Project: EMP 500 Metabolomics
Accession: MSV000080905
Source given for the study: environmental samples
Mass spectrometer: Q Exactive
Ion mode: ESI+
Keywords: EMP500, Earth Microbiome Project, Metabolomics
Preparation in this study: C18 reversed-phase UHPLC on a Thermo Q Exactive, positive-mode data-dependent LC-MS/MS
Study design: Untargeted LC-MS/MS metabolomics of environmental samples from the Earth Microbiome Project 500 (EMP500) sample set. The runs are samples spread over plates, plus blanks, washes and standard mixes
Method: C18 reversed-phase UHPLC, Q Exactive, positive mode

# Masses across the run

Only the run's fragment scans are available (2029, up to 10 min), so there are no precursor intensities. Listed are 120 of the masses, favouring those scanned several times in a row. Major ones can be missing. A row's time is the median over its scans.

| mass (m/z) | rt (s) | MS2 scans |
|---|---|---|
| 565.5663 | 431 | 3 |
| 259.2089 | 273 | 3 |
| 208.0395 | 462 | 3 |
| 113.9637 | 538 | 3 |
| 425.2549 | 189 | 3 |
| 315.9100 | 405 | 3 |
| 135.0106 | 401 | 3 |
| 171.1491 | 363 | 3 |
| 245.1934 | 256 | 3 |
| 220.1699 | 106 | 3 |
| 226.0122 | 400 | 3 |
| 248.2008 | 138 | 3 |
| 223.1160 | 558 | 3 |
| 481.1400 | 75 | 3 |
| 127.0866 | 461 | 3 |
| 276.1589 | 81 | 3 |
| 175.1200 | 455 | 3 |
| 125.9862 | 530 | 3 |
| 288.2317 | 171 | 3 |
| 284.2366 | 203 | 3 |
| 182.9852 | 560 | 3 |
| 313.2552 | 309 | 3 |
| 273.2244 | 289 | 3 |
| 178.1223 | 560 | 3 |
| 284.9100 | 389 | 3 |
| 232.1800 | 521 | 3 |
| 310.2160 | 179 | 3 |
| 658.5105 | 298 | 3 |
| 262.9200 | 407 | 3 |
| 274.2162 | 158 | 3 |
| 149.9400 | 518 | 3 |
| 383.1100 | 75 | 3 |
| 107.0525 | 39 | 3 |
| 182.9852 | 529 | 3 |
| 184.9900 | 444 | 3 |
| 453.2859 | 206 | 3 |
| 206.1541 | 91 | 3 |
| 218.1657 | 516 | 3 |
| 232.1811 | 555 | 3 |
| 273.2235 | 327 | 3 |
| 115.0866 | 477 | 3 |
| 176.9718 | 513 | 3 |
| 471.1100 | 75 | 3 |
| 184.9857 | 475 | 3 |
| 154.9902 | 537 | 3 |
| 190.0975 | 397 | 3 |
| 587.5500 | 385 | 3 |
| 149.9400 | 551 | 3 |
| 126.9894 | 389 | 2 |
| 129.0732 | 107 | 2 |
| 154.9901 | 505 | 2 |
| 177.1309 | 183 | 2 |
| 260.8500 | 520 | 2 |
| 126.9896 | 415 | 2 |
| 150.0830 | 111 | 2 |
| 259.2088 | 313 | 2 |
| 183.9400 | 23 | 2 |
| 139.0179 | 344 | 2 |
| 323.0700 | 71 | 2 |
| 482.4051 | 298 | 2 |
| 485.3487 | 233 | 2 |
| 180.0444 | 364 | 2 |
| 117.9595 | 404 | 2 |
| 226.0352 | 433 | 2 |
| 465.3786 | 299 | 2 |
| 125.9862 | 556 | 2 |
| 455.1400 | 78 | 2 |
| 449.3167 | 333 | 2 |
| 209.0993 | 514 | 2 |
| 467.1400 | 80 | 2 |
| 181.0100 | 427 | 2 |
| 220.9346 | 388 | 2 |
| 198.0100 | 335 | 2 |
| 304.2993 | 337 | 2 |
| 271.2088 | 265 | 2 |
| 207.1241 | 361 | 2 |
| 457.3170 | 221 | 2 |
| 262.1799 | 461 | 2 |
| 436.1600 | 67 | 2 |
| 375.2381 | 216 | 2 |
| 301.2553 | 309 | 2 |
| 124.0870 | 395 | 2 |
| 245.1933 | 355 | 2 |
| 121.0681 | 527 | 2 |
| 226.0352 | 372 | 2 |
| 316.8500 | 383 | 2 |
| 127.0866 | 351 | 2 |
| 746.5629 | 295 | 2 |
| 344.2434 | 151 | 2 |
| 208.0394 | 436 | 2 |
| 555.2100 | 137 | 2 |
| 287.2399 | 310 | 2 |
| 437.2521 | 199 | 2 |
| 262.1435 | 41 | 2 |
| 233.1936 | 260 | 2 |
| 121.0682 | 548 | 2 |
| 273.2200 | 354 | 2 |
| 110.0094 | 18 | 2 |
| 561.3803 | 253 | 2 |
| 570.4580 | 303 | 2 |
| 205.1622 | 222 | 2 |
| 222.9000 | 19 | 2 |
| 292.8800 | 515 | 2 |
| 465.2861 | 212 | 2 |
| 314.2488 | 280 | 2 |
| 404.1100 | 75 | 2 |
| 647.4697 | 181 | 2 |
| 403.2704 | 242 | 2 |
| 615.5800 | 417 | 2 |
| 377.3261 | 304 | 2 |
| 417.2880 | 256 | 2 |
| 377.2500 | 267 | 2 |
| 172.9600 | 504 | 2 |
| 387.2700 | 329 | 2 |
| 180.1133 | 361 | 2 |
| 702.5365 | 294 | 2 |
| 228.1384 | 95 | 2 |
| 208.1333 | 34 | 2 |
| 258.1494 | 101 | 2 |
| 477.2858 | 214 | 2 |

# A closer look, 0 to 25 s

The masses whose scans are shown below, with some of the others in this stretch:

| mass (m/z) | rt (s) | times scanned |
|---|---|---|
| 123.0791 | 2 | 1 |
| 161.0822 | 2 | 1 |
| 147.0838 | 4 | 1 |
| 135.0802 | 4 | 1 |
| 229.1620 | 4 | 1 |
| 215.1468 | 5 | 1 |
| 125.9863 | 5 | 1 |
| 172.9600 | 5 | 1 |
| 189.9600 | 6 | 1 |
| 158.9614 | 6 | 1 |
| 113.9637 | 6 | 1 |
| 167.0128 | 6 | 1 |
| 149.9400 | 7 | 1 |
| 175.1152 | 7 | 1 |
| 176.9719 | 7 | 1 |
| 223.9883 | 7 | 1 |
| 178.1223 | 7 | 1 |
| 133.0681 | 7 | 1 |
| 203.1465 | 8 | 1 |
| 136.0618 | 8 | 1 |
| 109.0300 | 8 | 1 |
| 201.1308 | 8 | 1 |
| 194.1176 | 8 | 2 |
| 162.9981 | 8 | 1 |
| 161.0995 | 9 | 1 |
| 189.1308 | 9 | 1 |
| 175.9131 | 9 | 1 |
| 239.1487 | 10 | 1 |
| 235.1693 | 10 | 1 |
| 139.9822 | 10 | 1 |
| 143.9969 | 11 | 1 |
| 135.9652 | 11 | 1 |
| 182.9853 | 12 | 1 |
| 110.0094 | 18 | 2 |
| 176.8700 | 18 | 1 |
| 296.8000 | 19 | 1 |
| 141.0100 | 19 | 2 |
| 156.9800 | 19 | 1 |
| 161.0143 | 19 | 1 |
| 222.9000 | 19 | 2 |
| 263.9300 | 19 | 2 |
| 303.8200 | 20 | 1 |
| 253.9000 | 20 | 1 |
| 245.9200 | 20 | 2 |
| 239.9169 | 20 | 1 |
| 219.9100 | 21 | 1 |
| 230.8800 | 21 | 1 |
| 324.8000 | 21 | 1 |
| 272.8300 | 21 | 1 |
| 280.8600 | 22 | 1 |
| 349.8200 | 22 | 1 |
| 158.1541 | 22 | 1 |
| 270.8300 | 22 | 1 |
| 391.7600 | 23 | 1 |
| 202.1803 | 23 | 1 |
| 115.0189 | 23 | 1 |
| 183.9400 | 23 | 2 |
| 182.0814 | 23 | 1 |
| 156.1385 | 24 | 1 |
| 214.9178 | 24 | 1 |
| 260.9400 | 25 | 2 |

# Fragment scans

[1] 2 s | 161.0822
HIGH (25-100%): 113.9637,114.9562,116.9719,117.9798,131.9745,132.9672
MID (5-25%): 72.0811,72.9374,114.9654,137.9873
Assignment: Reads as inorganic or metal-containing ion. (p = 0.80)

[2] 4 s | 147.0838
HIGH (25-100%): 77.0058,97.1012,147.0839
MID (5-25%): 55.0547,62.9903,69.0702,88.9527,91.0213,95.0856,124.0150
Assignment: C7H15OS+; most likely C7H14OS as [M+H]+. No structure assigned. (p = 0.84).
Annotated peaks:
  55.0547: C4H7+ (C3H8OS lost)
  62.9903: CH3OS+ (C6H12 lost)
  69.0702: C5H9+ (C2H6OS lost)
  77.0058: C2H5OS+ (C5H10 lost)
  91.0213: C3H7OS+ (C4H8 lost)
  95.0856: C7H11+
  97.1012: C7H13+ (H2OS lost)
  147.0839: precursor

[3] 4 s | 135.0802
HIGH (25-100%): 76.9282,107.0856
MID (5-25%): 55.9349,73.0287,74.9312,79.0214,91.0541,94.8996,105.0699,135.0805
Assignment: Best ion formula, uncertain: C9H11O+. Possibly formed in the source. Much of the strong signal is not assigned to this ion.

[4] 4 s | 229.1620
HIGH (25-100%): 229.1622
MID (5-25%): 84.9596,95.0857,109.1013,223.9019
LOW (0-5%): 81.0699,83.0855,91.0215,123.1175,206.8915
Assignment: Best ion formula, uncertain: C13H25OS+. (p = 0.69).
Annotated peaks:
  81.0699: C6H9+ (C7H16OS lost)
  83.0855: C6H11+ (C7H14OS lost)
  91.0215: C3H7OS+ (C10H18 lost)
  95.0857: C7H11+ (C6H14OS lost)
  109.1013: C8H13+ (C5H12OS lost)
  123.1175: C9H15+ (C4H10OS lost)
  229.1622: precursor

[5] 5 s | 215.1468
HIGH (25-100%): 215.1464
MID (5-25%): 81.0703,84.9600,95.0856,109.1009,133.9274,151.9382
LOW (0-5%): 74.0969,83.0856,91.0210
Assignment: Best ion formula, uncertain: C12H23OS+. This spectrum alone may not be enough to confirm it.

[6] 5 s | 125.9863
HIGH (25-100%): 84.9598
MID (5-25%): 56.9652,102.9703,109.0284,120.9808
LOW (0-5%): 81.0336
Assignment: Reads as calcium adduct ion (CaC3H4NO2+). (p = 0.65)

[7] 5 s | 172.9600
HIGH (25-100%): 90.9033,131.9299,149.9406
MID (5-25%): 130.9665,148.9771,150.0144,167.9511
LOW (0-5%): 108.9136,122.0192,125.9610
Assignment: Reads as inorganic or metal-containing ion. (p = 0.80)

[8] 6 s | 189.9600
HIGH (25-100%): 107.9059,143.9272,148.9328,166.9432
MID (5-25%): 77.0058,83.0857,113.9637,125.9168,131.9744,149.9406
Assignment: Reads as inorganic or metal-containing ion. (p = 0.80)

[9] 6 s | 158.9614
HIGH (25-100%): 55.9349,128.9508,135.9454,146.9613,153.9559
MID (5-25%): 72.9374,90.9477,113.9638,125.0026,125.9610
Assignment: Reads as salt cluster ion. (p = 0.80)

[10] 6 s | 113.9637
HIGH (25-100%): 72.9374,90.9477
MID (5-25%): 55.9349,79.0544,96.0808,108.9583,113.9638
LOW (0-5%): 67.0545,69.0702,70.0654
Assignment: Reads as iron adduct ion (FeC2H4NO+). (p = 0.97)

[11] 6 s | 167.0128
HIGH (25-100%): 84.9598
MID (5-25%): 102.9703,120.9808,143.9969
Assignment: Reads as inorganic or metal-containing ion. (p = 0.80)

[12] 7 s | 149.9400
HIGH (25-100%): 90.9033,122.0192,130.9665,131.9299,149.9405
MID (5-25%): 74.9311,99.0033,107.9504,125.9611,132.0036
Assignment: Reads as inorganic or metal-containing ion. (p = 0.80)

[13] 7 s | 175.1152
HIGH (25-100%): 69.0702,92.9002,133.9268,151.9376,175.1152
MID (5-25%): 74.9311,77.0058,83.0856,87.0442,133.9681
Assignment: Best ion formula, uncertain: C9H19OS+. Much of the strong signal is not assigned to this ion.

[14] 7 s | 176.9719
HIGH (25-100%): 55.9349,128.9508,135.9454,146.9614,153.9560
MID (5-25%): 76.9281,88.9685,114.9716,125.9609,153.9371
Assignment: Reads as inorganic or metal-containing ion. (p = 0.80)

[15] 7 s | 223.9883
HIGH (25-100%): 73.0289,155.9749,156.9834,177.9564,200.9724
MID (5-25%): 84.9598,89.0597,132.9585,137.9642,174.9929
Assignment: Reads as inorganic or metal-containing ion. (p = 0.80)

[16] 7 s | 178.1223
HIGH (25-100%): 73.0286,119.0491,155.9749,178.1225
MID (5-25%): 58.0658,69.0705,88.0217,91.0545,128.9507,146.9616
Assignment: [M]+ of C11H16NO; a weak lead is trimethyl(phenacyl)azanium, C[N+](C)(C)CC(=O)c1ccccc1 or something close to it.

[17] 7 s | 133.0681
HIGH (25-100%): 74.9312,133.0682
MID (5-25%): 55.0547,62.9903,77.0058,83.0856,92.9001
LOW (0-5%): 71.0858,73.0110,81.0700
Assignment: Best ion formula, uncertain: C6H13OS+.

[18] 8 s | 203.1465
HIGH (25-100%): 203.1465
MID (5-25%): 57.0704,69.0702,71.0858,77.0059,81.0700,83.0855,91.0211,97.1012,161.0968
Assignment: C11H23OS+; most likely C11H22OS as [M+H]+. No structure assigned. (p = 0.74).
Annotated peaks:
  57.0704: C4H9+ (C7H14OS lost)
  69.0702: C5H9+ (C6H14OS lost)
  71.0858: C5H11+ (C6H12OS lost)
  77.0059: C2H5OS+ (C9H18 lost)
  81.0700: C6H9+
  83.0855: C6H11+ (C5H12OS lost)
  91.0211: C3H7OS+ (C8H16 lost)
  97.1012: C7H13+ (C4H10OS lost)
  203.1465: precursor

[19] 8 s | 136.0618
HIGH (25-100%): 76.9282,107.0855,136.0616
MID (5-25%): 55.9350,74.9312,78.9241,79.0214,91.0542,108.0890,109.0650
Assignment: Best ion formula, uncertain: C5H6N5+. Much of the strong signal is not assigned to this ion.

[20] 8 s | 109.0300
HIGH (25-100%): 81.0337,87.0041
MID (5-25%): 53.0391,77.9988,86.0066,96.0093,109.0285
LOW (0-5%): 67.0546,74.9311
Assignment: C6H5O2+; most likely C6H4O2 as [M+H]+. No structure assigned. Much of the strong signal is not assigned to this ion.

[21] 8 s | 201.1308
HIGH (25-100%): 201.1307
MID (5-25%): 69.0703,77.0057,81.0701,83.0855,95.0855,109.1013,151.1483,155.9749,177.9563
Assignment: Composition C11H21OS+; not identified further. (p = 0.99).
Annotated peaks:
  69.0703: C5H9+ (C6H12OS lost)
  77.0057: C2H5OS+ (C9H16 lost)
  81.0701: C6H9+ (C5H12OS lost)
  83.0855: C6H11+ (C5H10OS lost)
  95.0855: C7H11+ (C4H10OS lost)
  109.1013: C8H13+ (C3H8OS lost)
  151.1483: C11H19+ (H2OS lost)
  201.1307: precursor

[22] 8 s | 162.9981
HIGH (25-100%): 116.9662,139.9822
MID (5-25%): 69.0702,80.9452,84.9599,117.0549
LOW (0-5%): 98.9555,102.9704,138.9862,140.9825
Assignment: Reads as inorganic or metal-containing ion. (p = 0.80)

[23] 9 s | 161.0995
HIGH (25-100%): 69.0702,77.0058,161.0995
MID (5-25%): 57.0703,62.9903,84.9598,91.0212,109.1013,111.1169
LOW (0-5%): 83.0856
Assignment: C8H17OS+; most likely C8H16OS as [M+H]+. No structure assigned. (p = 0.85).
Annotated peaks:
  57.0703: C4H9+ (C4H8OS lost)
  62.9903: CH3OS+ (C7H14 lost)
  69.0702: C5H9+ (C3H8OS lost)
  77.0058: C2H5OS+ (C6H12 lost)
  83.0856: C6H11+ (C2H6OS lost)
  91.0212: C3H7OS+ (C5H10 lost)
  109.1013: C8H13+
  111.1169: C8H15+ (H2OS lost)
  161.0995: precursor
Structure candidates for C8H16OS [M+H]+, most likely first:
  1-sulfinyloctane, CCCCCCCC=S=O 0.22
  3-butyl-1-oxido-2,3,4,5-tetrahydrothiophen-1-ium, CCCCC1CC[S+]([O-])C1 0.04
  2,4,6-trimethylthiane 1-oxide, CC1CC(C)S(=O)C(C)C1 0.04
  other 0.70

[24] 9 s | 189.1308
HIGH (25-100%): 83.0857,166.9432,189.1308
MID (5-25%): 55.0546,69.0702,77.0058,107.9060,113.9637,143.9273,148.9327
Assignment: C10H21OS+; most likely C10H20OS as [M+H]+. No structure assigned.

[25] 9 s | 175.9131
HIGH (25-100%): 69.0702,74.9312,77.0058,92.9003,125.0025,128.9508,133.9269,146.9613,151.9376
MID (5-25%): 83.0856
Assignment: Reads as inorganic or metal-containing ion. (p = 0.80)

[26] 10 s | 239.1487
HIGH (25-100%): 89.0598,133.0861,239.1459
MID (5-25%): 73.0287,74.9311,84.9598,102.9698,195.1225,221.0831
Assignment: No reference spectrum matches. Candidate ion formulas, none certain: C10H23O6+, score 0.61. Top candidate: [M+H]+ of C10H22O6. Under C10H23O6+: peaks explained: 195.1225 C8H19O5+, 133.0861 C6H13O3+, 89.0598 C4H9O2+, 73.0287 C3H5O2+.

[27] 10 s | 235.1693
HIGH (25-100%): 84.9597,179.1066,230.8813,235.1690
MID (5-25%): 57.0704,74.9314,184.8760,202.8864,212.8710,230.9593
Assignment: Best ion formula, uncertain: C15H23O2+.

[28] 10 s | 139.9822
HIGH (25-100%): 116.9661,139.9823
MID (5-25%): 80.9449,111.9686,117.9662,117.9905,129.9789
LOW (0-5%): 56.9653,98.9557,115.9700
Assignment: Reads as inorganic or metal-containing ion. (p = 0.65)

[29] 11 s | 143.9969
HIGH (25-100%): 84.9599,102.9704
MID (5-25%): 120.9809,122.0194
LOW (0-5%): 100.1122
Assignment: Reads as inorganic or metal-containing ion. (p = 0.80)

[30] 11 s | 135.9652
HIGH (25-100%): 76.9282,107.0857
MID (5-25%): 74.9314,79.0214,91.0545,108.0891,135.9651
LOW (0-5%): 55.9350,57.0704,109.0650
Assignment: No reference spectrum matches. No confident formula.

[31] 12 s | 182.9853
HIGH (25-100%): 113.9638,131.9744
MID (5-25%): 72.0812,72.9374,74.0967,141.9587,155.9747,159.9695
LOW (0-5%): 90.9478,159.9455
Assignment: Reads as inorganic or metal-containing ion. (p = 0.80)

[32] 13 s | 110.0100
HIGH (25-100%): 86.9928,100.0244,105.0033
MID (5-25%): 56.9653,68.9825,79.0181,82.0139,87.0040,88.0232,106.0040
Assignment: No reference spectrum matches. No confident formula. Neutral losses: CO to 82.0139.

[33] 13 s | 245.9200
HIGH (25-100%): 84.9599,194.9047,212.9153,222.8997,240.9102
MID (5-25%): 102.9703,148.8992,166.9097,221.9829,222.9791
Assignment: Reads as inorganic or metal-containing ion. (p = 0.80)

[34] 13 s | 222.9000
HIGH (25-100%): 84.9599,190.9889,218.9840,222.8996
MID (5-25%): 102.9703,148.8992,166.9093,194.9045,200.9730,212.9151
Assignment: Reads as inorganic or metal-containing ion. (p = 0.80)

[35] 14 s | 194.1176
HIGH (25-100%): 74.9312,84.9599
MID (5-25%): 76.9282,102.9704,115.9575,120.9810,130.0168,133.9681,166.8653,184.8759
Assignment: Best ion formula, uncertain: C11H16NO2+. Much of the strong signal is not assigned to this ion.

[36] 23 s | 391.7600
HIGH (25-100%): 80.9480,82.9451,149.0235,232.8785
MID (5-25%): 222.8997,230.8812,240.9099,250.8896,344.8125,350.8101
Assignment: Reads as inorganic or metal-containing ion. (p = 0.65)

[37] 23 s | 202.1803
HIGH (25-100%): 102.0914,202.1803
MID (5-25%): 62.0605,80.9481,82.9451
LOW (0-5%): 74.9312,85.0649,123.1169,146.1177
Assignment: [M+H]+ of C11H23NO2. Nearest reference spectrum 4-Hydroxy-1-(2-hydroxyethyl)-2,2,6,6-tetramethylpiperidine, CC1(C)CC(O)CC(C)(C)N1CCO; the fit is partial, so an isomer is as likely.
Annotated peaks:
  62.0605: C2H8NO+ (C9H16O lost)
  85.0649: C5H9O+ (C6H15NO lost)
  102.0914: C5H12NO+ (C6H12O lost)
  123.1169: C9H15+
  146.1177: C7H16NO2+ (C4H8 lost)
  202.1803: precursor

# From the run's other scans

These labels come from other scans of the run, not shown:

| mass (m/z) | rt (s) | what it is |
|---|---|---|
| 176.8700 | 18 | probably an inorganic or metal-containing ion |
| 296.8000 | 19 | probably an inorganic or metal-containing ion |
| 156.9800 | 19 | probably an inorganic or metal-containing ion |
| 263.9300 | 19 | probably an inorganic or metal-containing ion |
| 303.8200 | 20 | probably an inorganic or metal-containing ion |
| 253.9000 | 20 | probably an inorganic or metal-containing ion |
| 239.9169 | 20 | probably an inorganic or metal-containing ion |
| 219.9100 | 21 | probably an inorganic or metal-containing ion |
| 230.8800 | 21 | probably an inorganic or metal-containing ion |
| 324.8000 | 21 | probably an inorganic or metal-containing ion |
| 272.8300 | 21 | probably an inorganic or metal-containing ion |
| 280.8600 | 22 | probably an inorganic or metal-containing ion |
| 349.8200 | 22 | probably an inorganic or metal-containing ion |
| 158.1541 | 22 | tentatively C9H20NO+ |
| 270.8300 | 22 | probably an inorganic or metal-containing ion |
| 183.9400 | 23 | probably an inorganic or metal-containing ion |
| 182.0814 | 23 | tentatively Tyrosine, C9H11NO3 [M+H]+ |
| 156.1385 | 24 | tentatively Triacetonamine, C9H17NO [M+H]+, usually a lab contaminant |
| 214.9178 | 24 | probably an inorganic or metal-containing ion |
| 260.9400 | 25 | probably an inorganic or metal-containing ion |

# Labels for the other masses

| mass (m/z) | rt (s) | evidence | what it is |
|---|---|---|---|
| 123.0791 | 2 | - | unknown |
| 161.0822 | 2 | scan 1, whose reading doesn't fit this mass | unknown |
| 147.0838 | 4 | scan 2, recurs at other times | probably C7H14OS [M+H]+ (perhaps background, or a peak's tail) |
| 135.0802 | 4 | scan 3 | tentatively C9H11O+ (the spectrum may be mixed) |
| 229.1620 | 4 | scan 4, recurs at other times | tentatively C13H25OS+ (perhaps background, or a peak's tail) |
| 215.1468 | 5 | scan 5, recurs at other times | tentatively C12H23OS+ (perhaps background, or a peak's tail) |
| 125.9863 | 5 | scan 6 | probably a calcium adduct ion |
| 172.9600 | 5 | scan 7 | probably an inorganic or metal-containing ion |
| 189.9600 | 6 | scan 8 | probably an inorganic or metal-containing ion |
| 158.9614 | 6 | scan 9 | probably a salt cluster ion |
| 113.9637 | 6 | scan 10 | probably an iron adduct ion |
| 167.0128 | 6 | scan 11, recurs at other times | probably an inorganic or metal-containing ion (perhaps background, or a peak's tail) |
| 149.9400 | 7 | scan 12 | probably an inorganic or metal-containing ion |
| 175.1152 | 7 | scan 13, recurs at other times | tentatively C9H19OS+ (the spectrum may be mixed) (perhaps background, or a peak's tail) |
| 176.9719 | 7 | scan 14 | probably an inorganic or metal-containing ion |
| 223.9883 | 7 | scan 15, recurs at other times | probably an inorganic or metal-containing ion (perhaps background, or a peak's tail) |
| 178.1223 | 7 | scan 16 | tentatively trimethyl(phenacyl)azanium or an isomer, C11H16NO [M]+ |
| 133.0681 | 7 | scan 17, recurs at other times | tentatively C6H13OS+ (perhaps background, or a peak's tail) |
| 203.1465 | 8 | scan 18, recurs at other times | probably C11H22OS [M+H]+ (perhaps background, or a peak's tail) |
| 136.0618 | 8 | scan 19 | tentatively C5H6N5+ (the spectrum may be mixed) |
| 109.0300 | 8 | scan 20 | probably C6H4O2 [M+H]+ (the spectrum may be mixed) |
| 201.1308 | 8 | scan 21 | C11H21OS+ |
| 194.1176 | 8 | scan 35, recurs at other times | tentatively C11H16NO2+ (the spectrum may be mixed) (perhaps background, or a peak's tail) |
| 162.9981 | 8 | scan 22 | probably an inorganic or metal-containing ion |
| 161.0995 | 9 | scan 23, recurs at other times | probably C8H16OS [M+H]+ (perhaps background, or a peak's tail) |
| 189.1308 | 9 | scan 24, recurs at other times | probably C10H20OS [M+H]+ (perhaps background, or a peak's tail) |
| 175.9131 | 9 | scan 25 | probably an inorganic or metal-containing ion |
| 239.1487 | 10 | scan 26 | unknown |
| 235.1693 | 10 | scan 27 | tentatively C15H23O2+ |
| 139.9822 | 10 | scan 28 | probably an inorganic or metal-containing ion |
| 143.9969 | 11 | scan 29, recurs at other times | probably an inorganic or metal-containing ion (perhaps background, or a peak's tail) |
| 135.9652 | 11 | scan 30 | unknown |
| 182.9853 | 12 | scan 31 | probably an inorganic or metal-containing ion |
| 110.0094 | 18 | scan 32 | unknown |
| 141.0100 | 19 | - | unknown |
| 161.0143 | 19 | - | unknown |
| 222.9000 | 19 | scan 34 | probably an inorganic or metal-containing ion |
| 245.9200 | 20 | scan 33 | probably an inorganic or metal-containing ion |
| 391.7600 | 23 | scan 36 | probably an inorganic or metal-containing ion |
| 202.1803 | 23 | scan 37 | tentatively 4-Hydroxy-1-(2-hydroxyethyl)-2,2,6,6-tetramethylpiperidine or an isomer, C11H23NO2 [M+H]+, usually a lab contaminant |
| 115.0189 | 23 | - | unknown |